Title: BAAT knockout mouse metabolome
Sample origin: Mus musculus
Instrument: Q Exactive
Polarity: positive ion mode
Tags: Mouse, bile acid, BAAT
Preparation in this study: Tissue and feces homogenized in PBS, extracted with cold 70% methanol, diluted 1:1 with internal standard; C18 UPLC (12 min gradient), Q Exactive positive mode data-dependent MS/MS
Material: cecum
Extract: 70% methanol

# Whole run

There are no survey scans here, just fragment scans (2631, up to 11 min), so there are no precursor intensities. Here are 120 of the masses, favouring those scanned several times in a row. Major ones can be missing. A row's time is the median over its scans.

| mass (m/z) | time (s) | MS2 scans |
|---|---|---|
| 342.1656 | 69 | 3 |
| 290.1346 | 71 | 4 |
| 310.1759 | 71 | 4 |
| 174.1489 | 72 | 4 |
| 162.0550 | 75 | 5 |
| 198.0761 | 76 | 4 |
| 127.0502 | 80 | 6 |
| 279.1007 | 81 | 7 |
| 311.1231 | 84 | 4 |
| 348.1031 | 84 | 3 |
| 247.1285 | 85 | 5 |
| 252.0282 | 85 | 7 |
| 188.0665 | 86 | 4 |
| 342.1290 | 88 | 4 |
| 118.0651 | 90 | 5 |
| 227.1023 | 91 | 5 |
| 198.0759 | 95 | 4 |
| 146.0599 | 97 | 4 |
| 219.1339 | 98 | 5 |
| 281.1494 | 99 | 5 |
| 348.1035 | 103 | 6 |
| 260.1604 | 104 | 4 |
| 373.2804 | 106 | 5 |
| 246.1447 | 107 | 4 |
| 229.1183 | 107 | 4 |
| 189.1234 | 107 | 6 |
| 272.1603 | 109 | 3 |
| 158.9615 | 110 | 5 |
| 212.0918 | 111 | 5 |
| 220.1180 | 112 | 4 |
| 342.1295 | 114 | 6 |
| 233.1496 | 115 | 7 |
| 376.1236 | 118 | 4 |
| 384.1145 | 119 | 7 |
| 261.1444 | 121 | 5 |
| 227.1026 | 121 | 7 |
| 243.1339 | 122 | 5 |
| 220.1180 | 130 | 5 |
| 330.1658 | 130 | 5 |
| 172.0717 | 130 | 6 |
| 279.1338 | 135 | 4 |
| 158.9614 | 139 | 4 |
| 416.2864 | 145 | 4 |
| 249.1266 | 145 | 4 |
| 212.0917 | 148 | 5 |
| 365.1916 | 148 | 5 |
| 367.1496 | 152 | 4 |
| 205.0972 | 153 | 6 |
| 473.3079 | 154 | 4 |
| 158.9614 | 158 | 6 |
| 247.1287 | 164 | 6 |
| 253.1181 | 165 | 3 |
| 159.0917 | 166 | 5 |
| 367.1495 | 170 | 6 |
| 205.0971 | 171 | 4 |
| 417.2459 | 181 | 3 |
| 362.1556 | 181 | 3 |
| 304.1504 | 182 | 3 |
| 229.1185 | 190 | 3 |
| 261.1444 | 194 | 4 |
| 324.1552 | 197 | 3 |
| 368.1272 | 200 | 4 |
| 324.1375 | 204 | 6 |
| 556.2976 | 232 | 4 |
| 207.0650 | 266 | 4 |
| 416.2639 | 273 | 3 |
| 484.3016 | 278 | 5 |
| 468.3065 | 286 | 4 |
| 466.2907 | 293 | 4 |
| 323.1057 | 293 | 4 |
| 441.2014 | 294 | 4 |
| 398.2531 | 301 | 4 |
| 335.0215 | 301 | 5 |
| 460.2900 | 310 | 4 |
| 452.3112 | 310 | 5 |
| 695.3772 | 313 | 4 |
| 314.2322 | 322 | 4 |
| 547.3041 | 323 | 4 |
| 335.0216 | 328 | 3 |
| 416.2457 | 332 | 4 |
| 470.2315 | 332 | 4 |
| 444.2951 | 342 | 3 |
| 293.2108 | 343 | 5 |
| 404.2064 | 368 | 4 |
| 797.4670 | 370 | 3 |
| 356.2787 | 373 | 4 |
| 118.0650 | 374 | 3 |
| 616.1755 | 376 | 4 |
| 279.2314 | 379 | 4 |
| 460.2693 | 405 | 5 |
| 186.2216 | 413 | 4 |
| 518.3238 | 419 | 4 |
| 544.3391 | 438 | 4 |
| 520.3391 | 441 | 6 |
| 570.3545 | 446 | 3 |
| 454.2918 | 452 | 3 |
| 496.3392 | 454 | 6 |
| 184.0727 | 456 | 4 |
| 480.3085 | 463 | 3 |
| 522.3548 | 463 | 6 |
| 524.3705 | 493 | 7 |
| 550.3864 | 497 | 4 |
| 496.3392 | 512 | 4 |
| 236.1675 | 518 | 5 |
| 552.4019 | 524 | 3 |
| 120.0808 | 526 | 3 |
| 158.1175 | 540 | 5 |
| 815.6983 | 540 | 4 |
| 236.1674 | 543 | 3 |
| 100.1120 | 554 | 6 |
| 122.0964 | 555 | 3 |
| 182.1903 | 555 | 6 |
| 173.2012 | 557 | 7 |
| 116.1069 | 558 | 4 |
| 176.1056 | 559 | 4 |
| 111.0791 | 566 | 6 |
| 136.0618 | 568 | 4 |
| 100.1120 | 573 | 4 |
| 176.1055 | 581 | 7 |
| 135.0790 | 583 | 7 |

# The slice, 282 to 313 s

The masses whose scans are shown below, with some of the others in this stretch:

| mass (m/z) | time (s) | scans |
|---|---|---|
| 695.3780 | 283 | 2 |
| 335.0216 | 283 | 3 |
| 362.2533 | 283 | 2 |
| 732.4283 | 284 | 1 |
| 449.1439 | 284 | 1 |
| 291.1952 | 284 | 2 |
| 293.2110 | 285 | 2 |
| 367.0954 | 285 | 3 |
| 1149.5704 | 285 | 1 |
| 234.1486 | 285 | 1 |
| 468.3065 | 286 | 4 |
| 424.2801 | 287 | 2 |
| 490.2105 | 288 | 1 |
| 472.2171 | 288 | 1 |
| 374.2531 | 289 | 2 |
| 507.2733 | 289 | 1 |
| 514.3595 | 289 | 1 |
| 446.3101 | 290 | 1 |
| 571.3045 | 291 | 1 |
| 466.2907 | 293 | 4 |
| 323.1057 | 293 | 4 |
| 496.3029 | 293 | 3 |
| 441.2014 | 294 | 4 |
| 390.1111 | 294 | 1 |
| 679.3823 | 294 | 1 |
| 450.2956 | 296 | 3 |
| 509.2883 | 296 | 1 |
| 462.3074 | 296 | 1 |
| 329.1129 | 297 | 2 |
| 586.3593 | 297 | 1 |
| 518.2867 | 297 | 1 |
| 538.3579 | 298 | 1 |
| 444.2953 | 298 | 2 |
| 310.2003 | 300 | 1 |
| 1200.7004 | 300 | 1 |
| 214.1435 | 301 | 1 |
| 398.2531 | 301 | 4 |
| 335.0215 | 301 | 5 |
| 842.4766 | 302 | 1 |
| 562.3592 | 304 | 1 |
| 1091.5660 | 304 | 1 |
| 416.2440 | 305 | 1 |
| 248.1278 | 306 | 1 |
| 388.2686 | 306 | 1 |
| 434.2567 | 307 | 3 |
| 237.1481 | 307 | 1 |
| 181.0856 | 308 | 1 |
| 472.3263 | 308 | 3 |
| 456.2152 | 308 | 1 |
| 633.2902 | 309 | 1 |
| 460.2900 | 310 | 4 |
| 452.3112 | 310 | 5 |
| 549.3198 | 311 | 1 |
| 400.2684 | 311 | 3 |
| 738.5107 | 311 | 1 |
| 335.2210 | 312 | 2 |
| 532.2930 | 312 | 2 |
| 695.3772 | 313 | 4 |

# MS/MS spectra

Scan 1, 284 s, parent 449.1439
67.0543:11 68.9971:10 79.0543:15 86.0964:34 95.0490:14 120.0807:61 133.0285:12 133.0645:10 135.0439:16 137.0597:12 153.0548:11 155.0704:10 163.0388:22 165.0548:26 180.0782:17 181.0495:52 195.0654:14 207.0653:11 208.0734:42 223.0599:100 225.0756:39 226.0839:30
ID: Small ions: 155.0704 C8H11O3+, 153.0548 C8H9O3+, 137.0597 C8H9O2+, 120.0807 C8H10N+, 95.0490 C6H7O+, 86.0964 C5H12N+, 79.0543 C6H7+, 67.0543 C5H7+. Commonly read as 120.0807 (phenylalanine immonium), 86.0964 (leucine or isoleucine immonium), though other structures fit.

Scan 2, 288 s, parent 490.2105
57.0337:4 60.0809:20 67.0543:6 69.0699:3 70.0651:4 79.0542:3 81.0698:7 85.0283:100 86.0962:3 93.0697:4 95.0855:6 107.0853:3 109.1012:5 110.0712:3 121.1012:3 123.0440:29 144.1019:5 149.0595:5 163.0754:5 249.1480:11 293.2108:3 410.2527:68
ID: Ion C22H36NO9S+, likely [M+H]+ of C22H35NO9S; structure open. (p = 0.86).
Ranked candidates for C22H35NO9S [M+H]+: C[N+](C)(C)CC(CC(=O)[O-])OC(=O)CCCCCCCCc1ccc(O)c(OS(=O)(=O)O)c1 (in silico), p=0.08; C[N+](C)(C)CC(CC(=O)[O-])OC(=O)CCCCCCCCc1cc(O)cc(OS(=O)(=O)O)c1 (in silico), p=0.06; C[N+](C)(C)CC(CC(=O)[O-])OC(=O)CCCCCCCCc1ccc(OS(=O)(=O)O)c(O)c1 (in silico), p=0.03; none of these, p=0.83
Assigned peaks: 60.0809: C3H10N+; 67.0543: C5H7+; 70.0651: C4H8N+; 81.0698: C6H9+; 85.0283: C4H5O2+; 93.0697: C7H9+; 95.0855: C7H11+; 109.1012: C8H13+; 123.0440: C7H7O2+; 144.1019: C7H14NO2+; 149.0595: C9H9O2+; 163.0754: C10H11O2+; 249.1480: C15H21O3+; 410.2527: C22H36NO6+ (loss of SO3)

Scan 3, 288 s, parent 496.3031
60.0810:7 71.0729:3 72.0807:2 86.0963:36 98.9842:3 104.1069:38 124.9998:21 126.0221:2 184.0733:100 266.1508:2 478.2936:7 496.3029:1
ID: Lipid PC 15:0 (C23H46NO8P, [M+H]+); chains and positions are not fixed. (p = 0.95).
Assigned peaks: 60.0810: C3H10N+; 86.0963: C5H12N+; 104.1069: C5H14NO+; 124.9998: C2H6O4P+; 184.0733: C5H15NO4P+; 478.2936: C23H45NO7P+ (loss of H2O); 496.3029: C23H47NO8P+ precursor

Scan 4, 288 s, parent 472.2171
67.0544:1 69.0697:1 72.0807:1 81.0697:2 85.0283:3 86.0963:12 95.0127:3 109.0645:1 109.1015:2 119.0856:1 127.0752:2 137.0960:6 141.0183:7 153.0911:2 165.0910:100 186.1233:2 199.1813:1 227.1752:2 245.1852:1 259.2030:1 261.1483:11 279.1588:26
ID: [M+NH4]+ of C22H30O10; probably alpha-CEHC glucuronide, Cc1c(C)c2c(c(C)c1OC1OC(C(=O)O)C(O)C(O)C1O)CCC(C)(CCC(=O)O)O2 or a near isomer. (p = 0.76).
Ranked candidates for C22H30O10 [M+NH4]+: alpha-CEHC glucuronide, Cc1c(C)c2c(c(C)c1OC1OC(C(=O)O)C(O)C(O)C1O)CCC(C)(CCC(=O)O)O2, p=0.29; none of these, p=0.71
Assigned peaks: 137.0960: C9H13O+; 141.0183: C6H5O4+; 165.0910: C10H13O2+; 261.1483: C16H21O3+; 279.1588: C16H23O4+

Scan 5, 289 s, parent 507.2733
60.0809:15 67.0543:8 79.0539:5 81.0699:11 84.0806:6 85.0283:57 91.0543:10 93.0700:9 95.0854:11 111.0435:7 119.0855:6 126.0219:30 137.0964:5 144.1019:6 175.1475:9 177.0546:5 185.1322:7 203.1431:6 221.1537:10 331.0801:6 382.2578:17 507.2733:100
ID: Ion C23H43N2O8S+, likely [M+H]+ of C23H42N2O8S; structure open. (p = 0.74).
Ranked candidates for C23H42N2O8S [M+H]+: C[N+](C)(C)CC(CC(=O)[O-])OC(=O)CCCCCCCC=CCCCC(=O)NCCS(=O)(=O)O (in silico), p=0.11; none of these, p=0.89
Assigned peaks: 60.0809: C3H10N+; 67.0543: C5H7+; 79.0539: C6H7+; 81.0699: C6H9+; 84.0806: C5H10N+; 85.0283: C4H5O2+; 91.0543: C7H7+; 93.0700: C7H9+; 95.0854: C7H11+; 111.0435: C6H7O2+; 119.0855: C9H11+; 126.0219: C2H8NO3S+; 137.0964: C9H13O+; 144.1019: C7H14NO2+; 175.1475: C13H19+; 177.0546: C10H9O3+; 185.1322: C14H17+; 203.1431: C14H19O+; 221.1537: C14H21O2+; 382.2578: C21H36NO5+; 507.2733: C23H43N2O8S+ precursor

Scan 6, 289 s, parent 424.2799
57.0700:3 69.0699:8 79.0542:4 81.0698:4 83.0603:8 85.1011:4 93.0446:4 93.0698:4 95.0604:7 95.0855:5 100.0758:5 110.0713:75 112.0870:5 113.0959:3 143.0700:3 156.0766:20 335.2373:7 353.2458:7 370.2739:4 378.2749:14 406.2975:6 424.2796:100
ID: Ion C22H38N3O5+, likely [M+H]+ of C22H37N3O5; structure open. (p = 0.89). Likely class: Carboxylic acids and derivatives.
Ranked candidates for C22H37N3O5 [M+H]+: O=C(O)CCCCCCCCCCCCCCC(=O)NC(Cc1cnc[nH]1)C(=O)O (in silico), p=0.18; none of these, p=0.82
Assigned peaks: 69.0699: C5H9+; 79.0542: C6H7+; 81.0698: C6H9+; 83.0603: C4H7N2+; 85.1011: C6H13+; 93.0446: C5H5N2+; 93.0698: C7H9+; 95.0604: C5H7N2+; 95.0855: C7H11+; 100.0758: C5H10NO+; 110.0713: C5H8N3+; 112.0870: C5H10N3+; 143.0700: C7H11O3+; 156.0766: C6H10N3O2+; 378.2749: C21H36N3O3+ (loss of CH2O2); 424.2796: C22H38N3O5+ precursor

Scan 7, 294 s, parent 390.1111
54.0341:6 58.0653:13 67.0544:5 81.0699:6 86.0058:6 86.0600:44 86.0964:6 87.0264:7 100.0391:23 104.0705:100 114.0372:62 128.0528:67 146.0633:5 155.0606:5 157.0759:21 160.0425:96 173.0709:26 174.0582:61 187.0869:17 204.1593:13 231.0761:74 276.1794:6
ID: Ion formula probably C18H20N3O5S+. (p = 0.53).
Assigned peaks: 54.0341: C3H4N+; 58.0653: C3H8N+; 67.0544: C5H7+; 81.0699: C6H9+; 86.0058: C3H4NS+; 86.0600: C4H8NO+; 86.0964: C5H12N+; 87.0264: C4H7S+; 100.0391: C4H6NO2+; 104.0705: C4H10NO2+; 114.0372: C5H8NS+; 128.0528: C6H10NS+; 146.0633: C6H12NOS+; 155.0606: C10H7N2+; 157.0759: C10H9N2+; 160.0425: C6H10NO2S+; 173.0709: C10H9N2O+; 174.0582: C7H12NO2S+; 187.0869: C11H11N2O+; 231.0761: C12H11N2O3+

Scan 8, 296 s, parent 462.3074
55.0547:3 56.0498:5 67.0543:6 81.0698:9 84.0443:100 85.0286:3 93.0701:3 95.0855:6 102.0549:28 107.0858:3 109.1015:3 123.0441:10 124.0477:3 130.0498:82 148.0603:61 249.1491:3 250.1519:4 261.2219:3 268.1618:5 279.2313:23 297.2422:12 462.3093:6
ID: Ion C23H44NO8+, likely [M+H]+ of C23H43NO8; structure open. (p = 0.78).
Ranked candidates for C23H43NO8 [M+H]+: O=C(O)CCC(NC(=O)CCCCCCCC(O)C(O)CCCCCCCCO)C(=O)O (in silico), p=0.15; none of these, p=0.85
Assigned peaks: 56.0498: C3H6N+; 67.0543: C5H7+; 81.0698: C6H9+; 84.0443: C4H6NO+; 95.0855: C7H11+; 102.0549: C4H8NO2+; 123.0441: C7H7O2+; 130.0498: C5H8NO3+; 148.0603: C5H10NO4+; 279.2313: C18H31O2+; 297.2422: C18H33O3+; 462.3093: C23H44NO8+ precursor

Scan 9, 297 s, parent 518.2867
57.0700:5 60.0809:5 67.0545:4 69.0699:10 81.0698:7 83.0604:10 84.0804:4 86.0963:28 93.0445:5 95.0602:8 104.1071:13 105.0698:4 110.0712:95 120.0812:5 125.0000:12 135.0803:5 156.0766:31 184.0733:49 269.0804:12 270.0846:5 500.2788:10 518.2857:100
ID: Comes out with scan 3, and the two masses fit one molecule, C23H46NO8P, as [M+H]+ there and [M+Na]+ here. That would make the ion C23H46NNaO8P+.
Assigned peaks: 57.0700: C4H9+; 60.0809: C3H10N+; 69.0699: C5H9+; 81.0698: C6H9+; 86.0963: C5H12N+; 104.1071: C5H14NO+; 105.0698: C8H9+; 120.0812: C8H10N+; 135.0803: C9H11O+; 518.2857: C23H46NNaO8P+ precursor

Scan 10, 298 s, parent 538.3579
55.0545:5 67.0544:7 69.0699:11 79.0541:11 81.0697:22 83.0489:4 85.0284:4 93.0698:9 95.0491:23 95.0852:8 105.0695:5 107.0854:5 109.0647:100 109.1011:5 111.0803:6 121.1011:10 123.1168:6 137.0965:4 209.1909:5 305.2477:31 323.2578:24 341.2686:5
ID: Small ions: 123.1168 C9H15+, 121.1011 C9H13+, 111.0803 C7H11O+, 109.0647 C7H9O+, 107.0854 C8H11+, 95.0852 C7H11+, 95.0491 C6H7O+, 93.0698 C7H9+, 81.0697 C6H9+, 79.0541 C6H7+, 69.0699 C5H9+, 67.0544 C5H7+.

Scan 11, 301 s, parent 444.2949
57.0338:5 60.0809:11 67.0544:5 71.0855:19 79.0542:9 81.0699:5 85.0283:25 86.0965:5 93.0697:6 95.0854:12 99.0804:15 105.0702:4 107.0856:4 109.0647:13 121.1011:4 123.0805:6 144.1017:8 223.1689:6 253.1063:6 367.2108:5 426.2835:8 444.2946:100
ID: Ion C23H42NO7+, likely [M+H]+ of C23H41NO7; structure open. (p = 0.81). Likely class: Fatty Acyls.
Assigned peaks: 57.0338: C3H5O+; 60.0809: C3H10N+; 67.0544: C5H7+; 71.0855: C5H11+; 79.0542: C6H7+; 81.0699: C6H9+; 85.0283: C4H5O2+; 86.0965: C5H12N+; 93.0697: C7H9+; 95.0854: C7H11+; 99.0804: C6H11O+; 105.0702: C8H9+; 107.0856: C8H11+; 109.0647: C7H9O+; 121.1011: C9H13+; 123.0805: C8H11O+; 144.1017: C7H14NO2+; 223.1689: C14H23O2+; 367.2108: C20H31O6+; 426.2835: C23H40NO6+ (loss of H2O); 444.2946: C23H42NO7+ precursor

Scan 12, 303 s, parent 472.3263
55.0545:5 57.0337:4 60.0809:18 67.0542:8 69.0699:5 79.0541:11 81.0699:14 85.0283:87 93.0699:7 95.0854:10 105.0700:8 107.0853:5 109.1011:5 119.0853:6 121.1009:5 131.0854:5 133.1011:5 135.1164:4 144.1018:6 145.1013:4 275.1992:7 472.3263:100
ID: Ion C25H46NO7+, likely [M+H]+ of C25H45NO7; structure open. (p = 0.96). Likely class: Fatty Acyls.
Assigned peaks: 55.0545: C4H7+; 57.0337: C3H5O+; 60.0809: C3H10N+; 67.0542: C5H7+; 69.0699: C5H9+; 79.0541: C6H7+; 81.0699: C6H9+; 85.0283: C4H5O2+; 93.0699: C7H9+; 95.0854: C7H11+; 105.0700: C8H9+; 107.0853: C8H11+; 109.1011: C8H13+; 119.0853: C9H11+; 121.1009: C9H13+; 131.0854: C10H11+; 133.1011: C10H13+; 135.1164: C10H15+; 144.1018: C7H14NO2+; 145.1013: C11H13+; 472.3263: C25H46NO7+ precursor

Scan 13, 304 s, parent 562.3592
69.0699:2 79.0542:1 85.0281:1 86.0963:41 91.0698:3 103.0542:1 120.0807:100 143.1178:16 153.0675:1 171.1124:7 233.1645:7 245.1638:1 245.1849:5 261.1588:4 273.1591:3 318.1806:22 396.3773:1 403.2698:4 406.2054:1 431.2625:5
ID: Ion C29H48N5O6+, likely [M+H]+ of C29H47N5O6; structure open. (p = 0.99).
Assigned peaks: 86.0963: C5H12N+; 120.0807: C8H10N+; 143.1178: C7H15N2O+; 171.1124: C8H15N2O2+; 233.1645: C14H21N2O+; 261.1588: C15H21N2O2+; 318.1806: C17H24N3O3+

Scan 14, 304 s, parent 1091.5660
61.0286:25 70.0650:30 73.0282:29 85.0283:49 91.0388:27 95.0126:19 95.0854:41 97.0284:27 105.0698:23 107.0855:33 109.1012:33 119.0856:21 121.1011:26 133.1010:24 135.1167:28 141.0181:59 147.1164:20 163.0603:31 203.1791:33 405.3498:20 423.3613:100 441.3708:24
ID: Small ions: 163.0603 C6H11O5+, 147.1164 C11H15+, 141.0181 C6H5O4+, 135.1167 C10H15+, 133.1010 C10H13+, 121.1011 C9H13+, 119.0856 C9H11+, 109.1012 C8H13+, 107.0855 C8H11+, 105.0698 C8H9+, 97.0284 C5H5O2+, 95.0854 C7H11+, 95.0126 C5H3O2+, 91.0388 C3H7O3+, 85.0283 C4H5O2+, 73.0282 C3H5O2+, 70.0650 C4H8N+, 61.0286 C2H5O2+. Commonly read as 163.0603 (hexose oxonium), 70.0650 (proline immonium), though other structures fit.

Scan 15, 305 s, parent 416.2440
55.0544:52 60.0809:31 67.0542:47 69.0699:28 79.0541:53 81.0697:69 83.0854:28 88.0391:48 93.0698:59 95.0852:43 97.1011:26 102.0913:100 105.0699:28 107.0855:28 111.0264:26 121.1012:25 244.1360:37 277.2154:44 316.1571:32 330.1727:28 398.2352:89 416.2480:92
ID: Small ions: 121.1012 C9H13+, 107.0855 C8H11+, 105.0699 C8H9+, 102.0913 C5H12NO+, 97.1011 C7H13+, 95.0852 C7H11+, 93.0698 C7H9+, 88.0391 C3H6NO2+, 83.0854 C6H11+, 81.0697 C6H9+, 79.0541 C6H7+, 69.0699 C5H9+, 67.0542 C5H7+, 60.0809 C3H10N+, 55.0544 C4H7+.

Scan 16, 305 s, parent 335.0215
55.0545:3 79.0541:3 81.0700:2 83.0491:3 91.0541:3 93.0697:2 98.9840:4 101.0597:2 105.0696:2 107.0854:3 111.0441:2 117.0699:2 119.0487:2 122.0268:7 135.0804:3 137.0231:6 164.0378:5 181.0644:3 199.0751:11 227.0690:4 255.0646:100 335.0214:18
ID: Ion C15H11O7S+, likely [M+H]+ of C15H10O7S; structure open. (p = 0.95).
Ranked candidates for C15H10O7S [M+H]+: [3-(4-hydroxyphenyl)-4-oxochromen-7-yl] hydrogen sulfate, O=c1c(-c2ccc(O)cc2)coc2cc(OS(=O)(=O)O)ccc12, p=0.19; Daidzein 4'-sulfate, O=c1c(-c2ccc(OS(=O)(=O)O)cc2)coc2cc(O)ccc12, p=0.12; none of these, p=0.69
Assigned peaks: 137.0231: C7H5O3+; 199.0751: C13H11O2+; 255.0646: C15H11O4+ (loss of SO3); 335.0214: C15H11O7S+ precursor

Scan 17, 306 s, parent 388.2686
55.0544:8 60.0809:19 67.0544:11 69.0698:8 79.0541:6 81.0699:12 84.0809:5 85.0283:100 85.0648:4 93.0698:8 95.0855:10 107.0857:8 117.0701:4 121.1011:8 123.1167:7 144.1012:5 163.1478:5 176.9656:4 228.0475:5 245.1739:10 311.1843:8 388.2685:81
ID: Lipid: CAR 13:1;O2 (C20H37NO6, [M+H]+).
Assigned peaks: 55.0544: C4H7+; 60.0809: C3H10N+; 67.0544: C5H7+; 69.0698: C5H9+; 79.0541: C6H7+; 81.0699: C6H9+; 84.0809: C5H10N+; 85.0283: C4H5O2+; 85.0648: C5H9O+; 93.0698: C7H9+; 95.0855: C7H11+; 107.0857: C8H11+; 117.0701: C9H9+; 121.1011: C9H13+; 123.1167: C9H15+; 144.1012: C7H14NO2+; 163.1478: C12H19+; 245.1739: C13H25O4+; 311.1843: C17H27O5+; 388.2685: C20H38NO6+ precursor

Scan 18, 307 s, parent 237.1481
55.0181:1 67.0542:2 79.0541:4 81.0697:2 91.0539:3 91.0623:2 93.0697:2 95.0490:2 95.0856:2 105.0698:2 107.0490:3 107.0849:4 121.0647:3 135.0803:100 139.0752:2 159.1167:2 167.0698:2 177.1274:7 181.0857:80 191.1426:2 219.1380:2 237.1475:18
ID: Ion formula C14H21O3+; adduct and structure open. (p = 0.99).
Assigned peaks: 79.0541: C6H7+; 107.0849: C8H11+; 135.0803: C9H11O+; 177.1274: C12H17O+ (loss of C2H4O2); 181.0857: C10H13O3+ (loss of C4H8); 237.1475: C14H21O3+ precursor

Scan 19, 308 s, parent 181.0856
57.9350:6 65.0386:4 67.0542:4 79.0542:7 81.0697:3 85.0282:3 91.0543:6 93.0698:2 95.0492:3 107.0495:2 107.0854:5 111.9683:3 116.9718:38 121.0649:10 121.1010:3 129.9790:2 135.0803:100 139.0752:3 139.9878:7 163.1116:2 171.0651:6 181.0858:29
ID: Ion C10H13O3+, likely [M+H]+ of C10H12O3; structure open. (p = 0.82).
Assigned peaks: 65.0386: C5H5+; 79.0542: C6H7+; 91.0543: C7H7+ (loss of C3H6O3); 107.0854: C8H11+ (loss of C2H2O3); 121.0649: C8H9O+ (loss of C2H4O2); 135.0803: C9H11O+ (loss of CH2O2); 181.0858: C10H13O3+ precursor

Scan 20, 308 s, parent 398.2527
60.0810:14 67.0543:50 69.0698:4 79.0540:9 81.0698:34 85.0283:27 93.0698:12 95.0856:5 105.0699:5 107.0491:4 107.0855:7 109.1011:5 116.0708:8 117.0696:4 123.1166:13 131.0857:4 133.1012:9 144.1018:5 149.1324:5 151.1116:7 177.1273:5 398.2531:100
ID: Level 3: CAR 14:3;O2 | C21H35NO6 | [M+H]+. Only the carbons, unsaturation and extra oxygens of the chain are known.
Assigned peaks: 60.0810: C3H10N+; 67.0543: C5H7+; 69.0698: C5H9+; 79.0540: C6H7+; 81.0698: C6H9+; 85.0283: C4H5O2+; 93.0698: C7H9+; 95.0856: C7H11+; 105.0699: C8H9+; 107.0491: C7H7O+; 107.0855: C8H11+; 109.1011: C8H13+; 116.0708: C5H10NO2+; 117.0696: C9H9+; 123.1166: C9H15+; 131.0857: C10H11+; 133.1012: C10H13+; 144.1018: C7H14NO2+; 149.1324: C11H17+; 151.1116: C10H15O+; 177.1273: C12H17O+; 398.2531: C21H36NO6+ precursor

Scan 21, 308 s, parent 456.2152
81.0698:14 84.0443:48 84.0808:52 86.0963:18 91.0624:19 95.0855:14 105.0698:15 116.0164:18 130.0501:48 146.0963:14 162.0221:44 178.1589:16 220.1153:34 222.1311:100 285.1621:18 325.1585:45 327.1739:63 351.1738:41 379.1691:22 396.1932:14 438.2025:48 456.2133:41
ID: Precursor loses C2H4O2 to 396.1932, C5H7NO3 to 327.1739. Small ions: 146.0963 C10H12N+, 130.0501 C5H8NO3+, 105.0698 C8H9+, 95.0855 C7H11+, 86.0963 C5H12N+, 84.0808 C5H10N+, 84.0443 C4H6NO+, 81.0698 C6H9+. Commonly read as 86.0963 (leucine or isoleucine immonium), 84.0808 (lysine or pipecolate immonium), 84.0443 (glutamate or glutamine fragment), though other structures fit. Ranked ion formulas (unconfirmed): C21H34N3O6S+, score 0.32.

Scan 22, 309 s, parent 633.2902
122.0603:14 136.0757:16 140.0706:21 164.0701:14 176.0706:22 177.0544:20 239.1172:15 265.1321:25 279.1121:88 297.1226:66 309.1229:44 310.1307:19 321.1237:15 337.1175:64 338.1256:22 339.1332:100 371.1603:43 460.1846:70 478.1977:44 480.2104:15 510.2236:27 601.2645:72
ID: Ion C34H41N4O8+, likely [M+H]+ of C34H40N4O8; structure open. (p = 0.95).
Ranked candidates for C34H40N4O8 [M+H]+: C=CC1=C(C)C(Cc2[nH]c(C3c4[nH]c(CC5NC(=O)C(C)=C5CCO)c(C)c4C(=O)C3C(=O)OC)c(CCC(=O)O)c2C)NC1=O, p=0.45; COC(=O)C1C(=O)c2c([nH]c(Cc3[nH]c(C=O)c(C)c3CCO)c2C)C1c1[nH]c(CC2NC(=O)C(C)=C2C)c(C)c1CCC(=O)O (in silico), p=0.03; none of these, p=0.52
Assigned peaks: 122.0603: C7H8NO+; 136.0757: C8H10NO+; 140.0706: C7H10NO2+; 164.0701: C9H10NO2+; 176.0706: C10H10NO2+; 177.0544: C10H9O3+; 239.1172: C15H15N2O+; 279.1121: C17H15N2O2+; 297.1226: C17H17N2O3+; 309.1229: C18H17N2O3+; 310.1307: C18H18N2O3+•; 321.1237: C19H17N2O3+; 337.1175: C19H17N2O4+; 338.1256: C19H18N2O4+•; 339.1332: C19H19N2O4+; 371.1603: C20H23N2O5+; 460.1846: C23H28N2O8+•; 478.1977: C26H28N3O6+; 510.2236: C27H32N3O7+; 601.2645: C33H37N4O7+ (loss of CH4O)

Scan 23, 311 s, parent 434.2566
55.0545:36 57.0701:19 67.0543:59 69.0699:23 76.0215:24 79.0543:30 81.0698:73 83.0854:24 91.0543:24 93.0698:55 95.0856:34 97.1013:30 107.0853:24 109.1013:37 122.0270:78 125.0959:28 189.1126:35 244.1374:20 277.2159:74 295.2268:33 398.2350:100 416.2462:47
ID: Ion C21H40NO6S+, likely [M+H]+ of C21H39NO6S; structure open. (p = 0.91).
Assigned peaks: 55.0545: C4H7+; 57.0701: C4H9+; 67.0543: C5H7+; 69.0699: C5H9+; 76.0215: C2H6NS+; 79.0543: C6H7+; 81.0698: C6H9+; 83.0854: C6H11+; 91.0543: C7H7+; 93.0698: C7H9+; 95.0856: C7H11+; 97.1013: C7H13+; 107.0853: C8H11+; 109.1013: C8H13+; 122.0270: C3H8NO2S+; 125.0959: C8H13O+; 189.1126: C9H17O4+; 244.1374: C12H22NO2S+; 277.2159: C18H29O2+; 295.2268: C18H31O3+; 398.2350: C21H36NO4S+ (loss of 2 H2O); 416.2462: C21H38NO5S+ (loss of H2O)

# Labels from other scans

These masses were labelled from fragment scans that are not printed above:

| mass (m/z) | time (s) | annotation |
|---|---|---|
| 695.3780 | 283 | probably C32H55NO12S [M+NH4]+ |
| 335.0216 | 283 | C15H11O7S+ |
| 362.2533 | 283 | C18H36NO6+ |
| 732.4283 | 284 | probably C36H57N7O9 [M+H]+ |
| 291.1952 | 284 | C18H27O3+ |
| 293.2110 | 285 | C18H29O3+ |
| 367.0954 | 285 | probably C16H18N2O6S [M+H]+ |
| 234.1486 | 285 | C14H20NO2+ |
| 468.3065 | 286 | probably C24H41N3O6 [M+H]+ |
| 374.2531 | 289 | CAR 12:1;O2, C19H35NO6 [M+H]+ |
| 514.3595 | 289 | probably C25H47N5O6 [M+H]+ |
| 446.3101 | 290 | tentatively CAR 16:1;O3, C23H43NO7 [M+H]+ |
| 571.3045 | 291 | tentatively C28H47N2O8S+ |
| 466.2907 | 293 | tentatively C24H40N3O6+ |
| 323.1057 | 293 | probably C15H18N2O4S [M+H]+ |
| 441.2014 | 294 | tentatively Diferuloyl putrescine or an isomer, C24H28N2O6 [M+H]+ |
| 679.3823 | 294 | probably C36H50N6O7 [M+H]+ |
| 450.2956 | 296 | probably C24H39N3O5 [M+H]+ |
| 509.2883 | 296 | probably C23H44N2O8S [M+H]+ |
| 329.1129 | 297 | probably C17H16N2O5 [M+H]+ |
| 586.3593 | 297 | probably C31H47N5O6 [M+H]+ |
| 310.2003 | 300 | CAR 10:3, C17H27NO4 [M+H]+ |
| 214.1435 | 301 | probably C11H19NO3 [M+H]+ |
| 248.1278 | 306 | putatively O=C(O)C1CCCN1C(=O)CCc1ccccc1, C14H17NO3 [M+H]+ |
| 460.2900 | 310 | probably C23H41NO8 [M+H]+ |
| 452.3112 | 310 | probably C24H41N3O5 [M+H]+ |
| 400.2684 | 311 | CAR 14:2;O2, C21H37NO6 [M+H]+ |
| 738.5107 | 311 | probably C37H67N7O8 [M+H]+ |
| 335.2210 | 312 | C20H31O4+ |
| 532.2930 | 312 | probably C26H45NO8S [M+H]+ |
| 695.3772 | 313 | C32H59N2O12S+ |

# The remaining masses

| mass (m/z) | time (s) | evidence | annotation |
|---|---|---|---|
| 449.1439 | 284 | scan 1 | not assigned |
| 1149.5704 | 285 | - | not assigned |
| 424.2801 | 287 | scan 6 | probably C22H37N3O5 [M+H]+ |
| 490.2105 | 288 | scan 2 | probably C22H35NO9S [M+H]+ |
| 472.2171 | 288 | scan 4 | likely alpha-CEHC glucuronide or an isomer, C22H30O10 [M+NH4]+ |
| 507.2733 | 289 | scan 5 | probably C23H42N2O8S [M+H]+ |
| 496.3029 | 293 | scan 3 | PC 15:0, C23H46NO8P [M+H]+ |
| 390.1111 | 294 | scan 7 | tentatively C18H20N3O5S+ |
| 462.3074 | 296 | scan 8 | probably C23H43NO8 [M+H]+ |
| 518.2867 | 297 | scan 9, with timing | probably [M+Na]+ of the molecule that gives 496.3029 (PC 15:0) |
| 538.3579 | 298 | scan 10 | not assigned |
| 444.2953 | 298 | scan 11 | probably C23H41NO7 [M+H]+ |
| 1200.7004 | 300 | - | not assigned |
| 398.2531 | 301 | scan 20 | CAR 14:3;O2, C21H35NO6 [M+H]+ |
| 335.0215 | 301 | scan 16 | probably C15H10O7S [M+H]+ |
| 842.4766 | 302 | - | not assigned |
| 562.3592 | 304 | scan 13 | probably C29H47N5O6 [M+H]+ |
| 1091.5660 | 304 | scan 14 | not assigned |
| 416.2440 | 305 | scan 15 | not assigned |
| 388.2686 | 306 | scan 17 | CAR 13:1;O2, C20H37NO6 [M+H]+ |
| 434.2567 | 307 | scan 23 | probably C21H39NO6S [M+H]+ |
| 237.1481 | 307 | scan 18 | C14H21O3+ |
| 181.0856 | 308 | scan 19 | probably C10H12O3 [M+H]+ |
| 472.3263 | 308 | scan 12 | probably C25H45NO7 [M+H]+ |
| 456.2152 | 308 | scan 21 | not assigned |
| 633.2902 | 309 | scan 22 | probably C34H40N4O8 [M+H]+ |
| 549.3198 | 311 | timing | probably [M+NH4]+ of the molecule that gives 532.2930 (C26H45NO8S) |

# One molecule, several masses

- At 293 s, 2 masses probably come from one molecule, PC 15:0 (C23H46NO8P): 496.3029 [M+H]+ and 518.2867 [M+Na]+.
- At 312 s, 2 masses probably come from one molecule, C26H45NO8S: 532.2930 [M+H]+ and 549.3198 [M+NH4]+.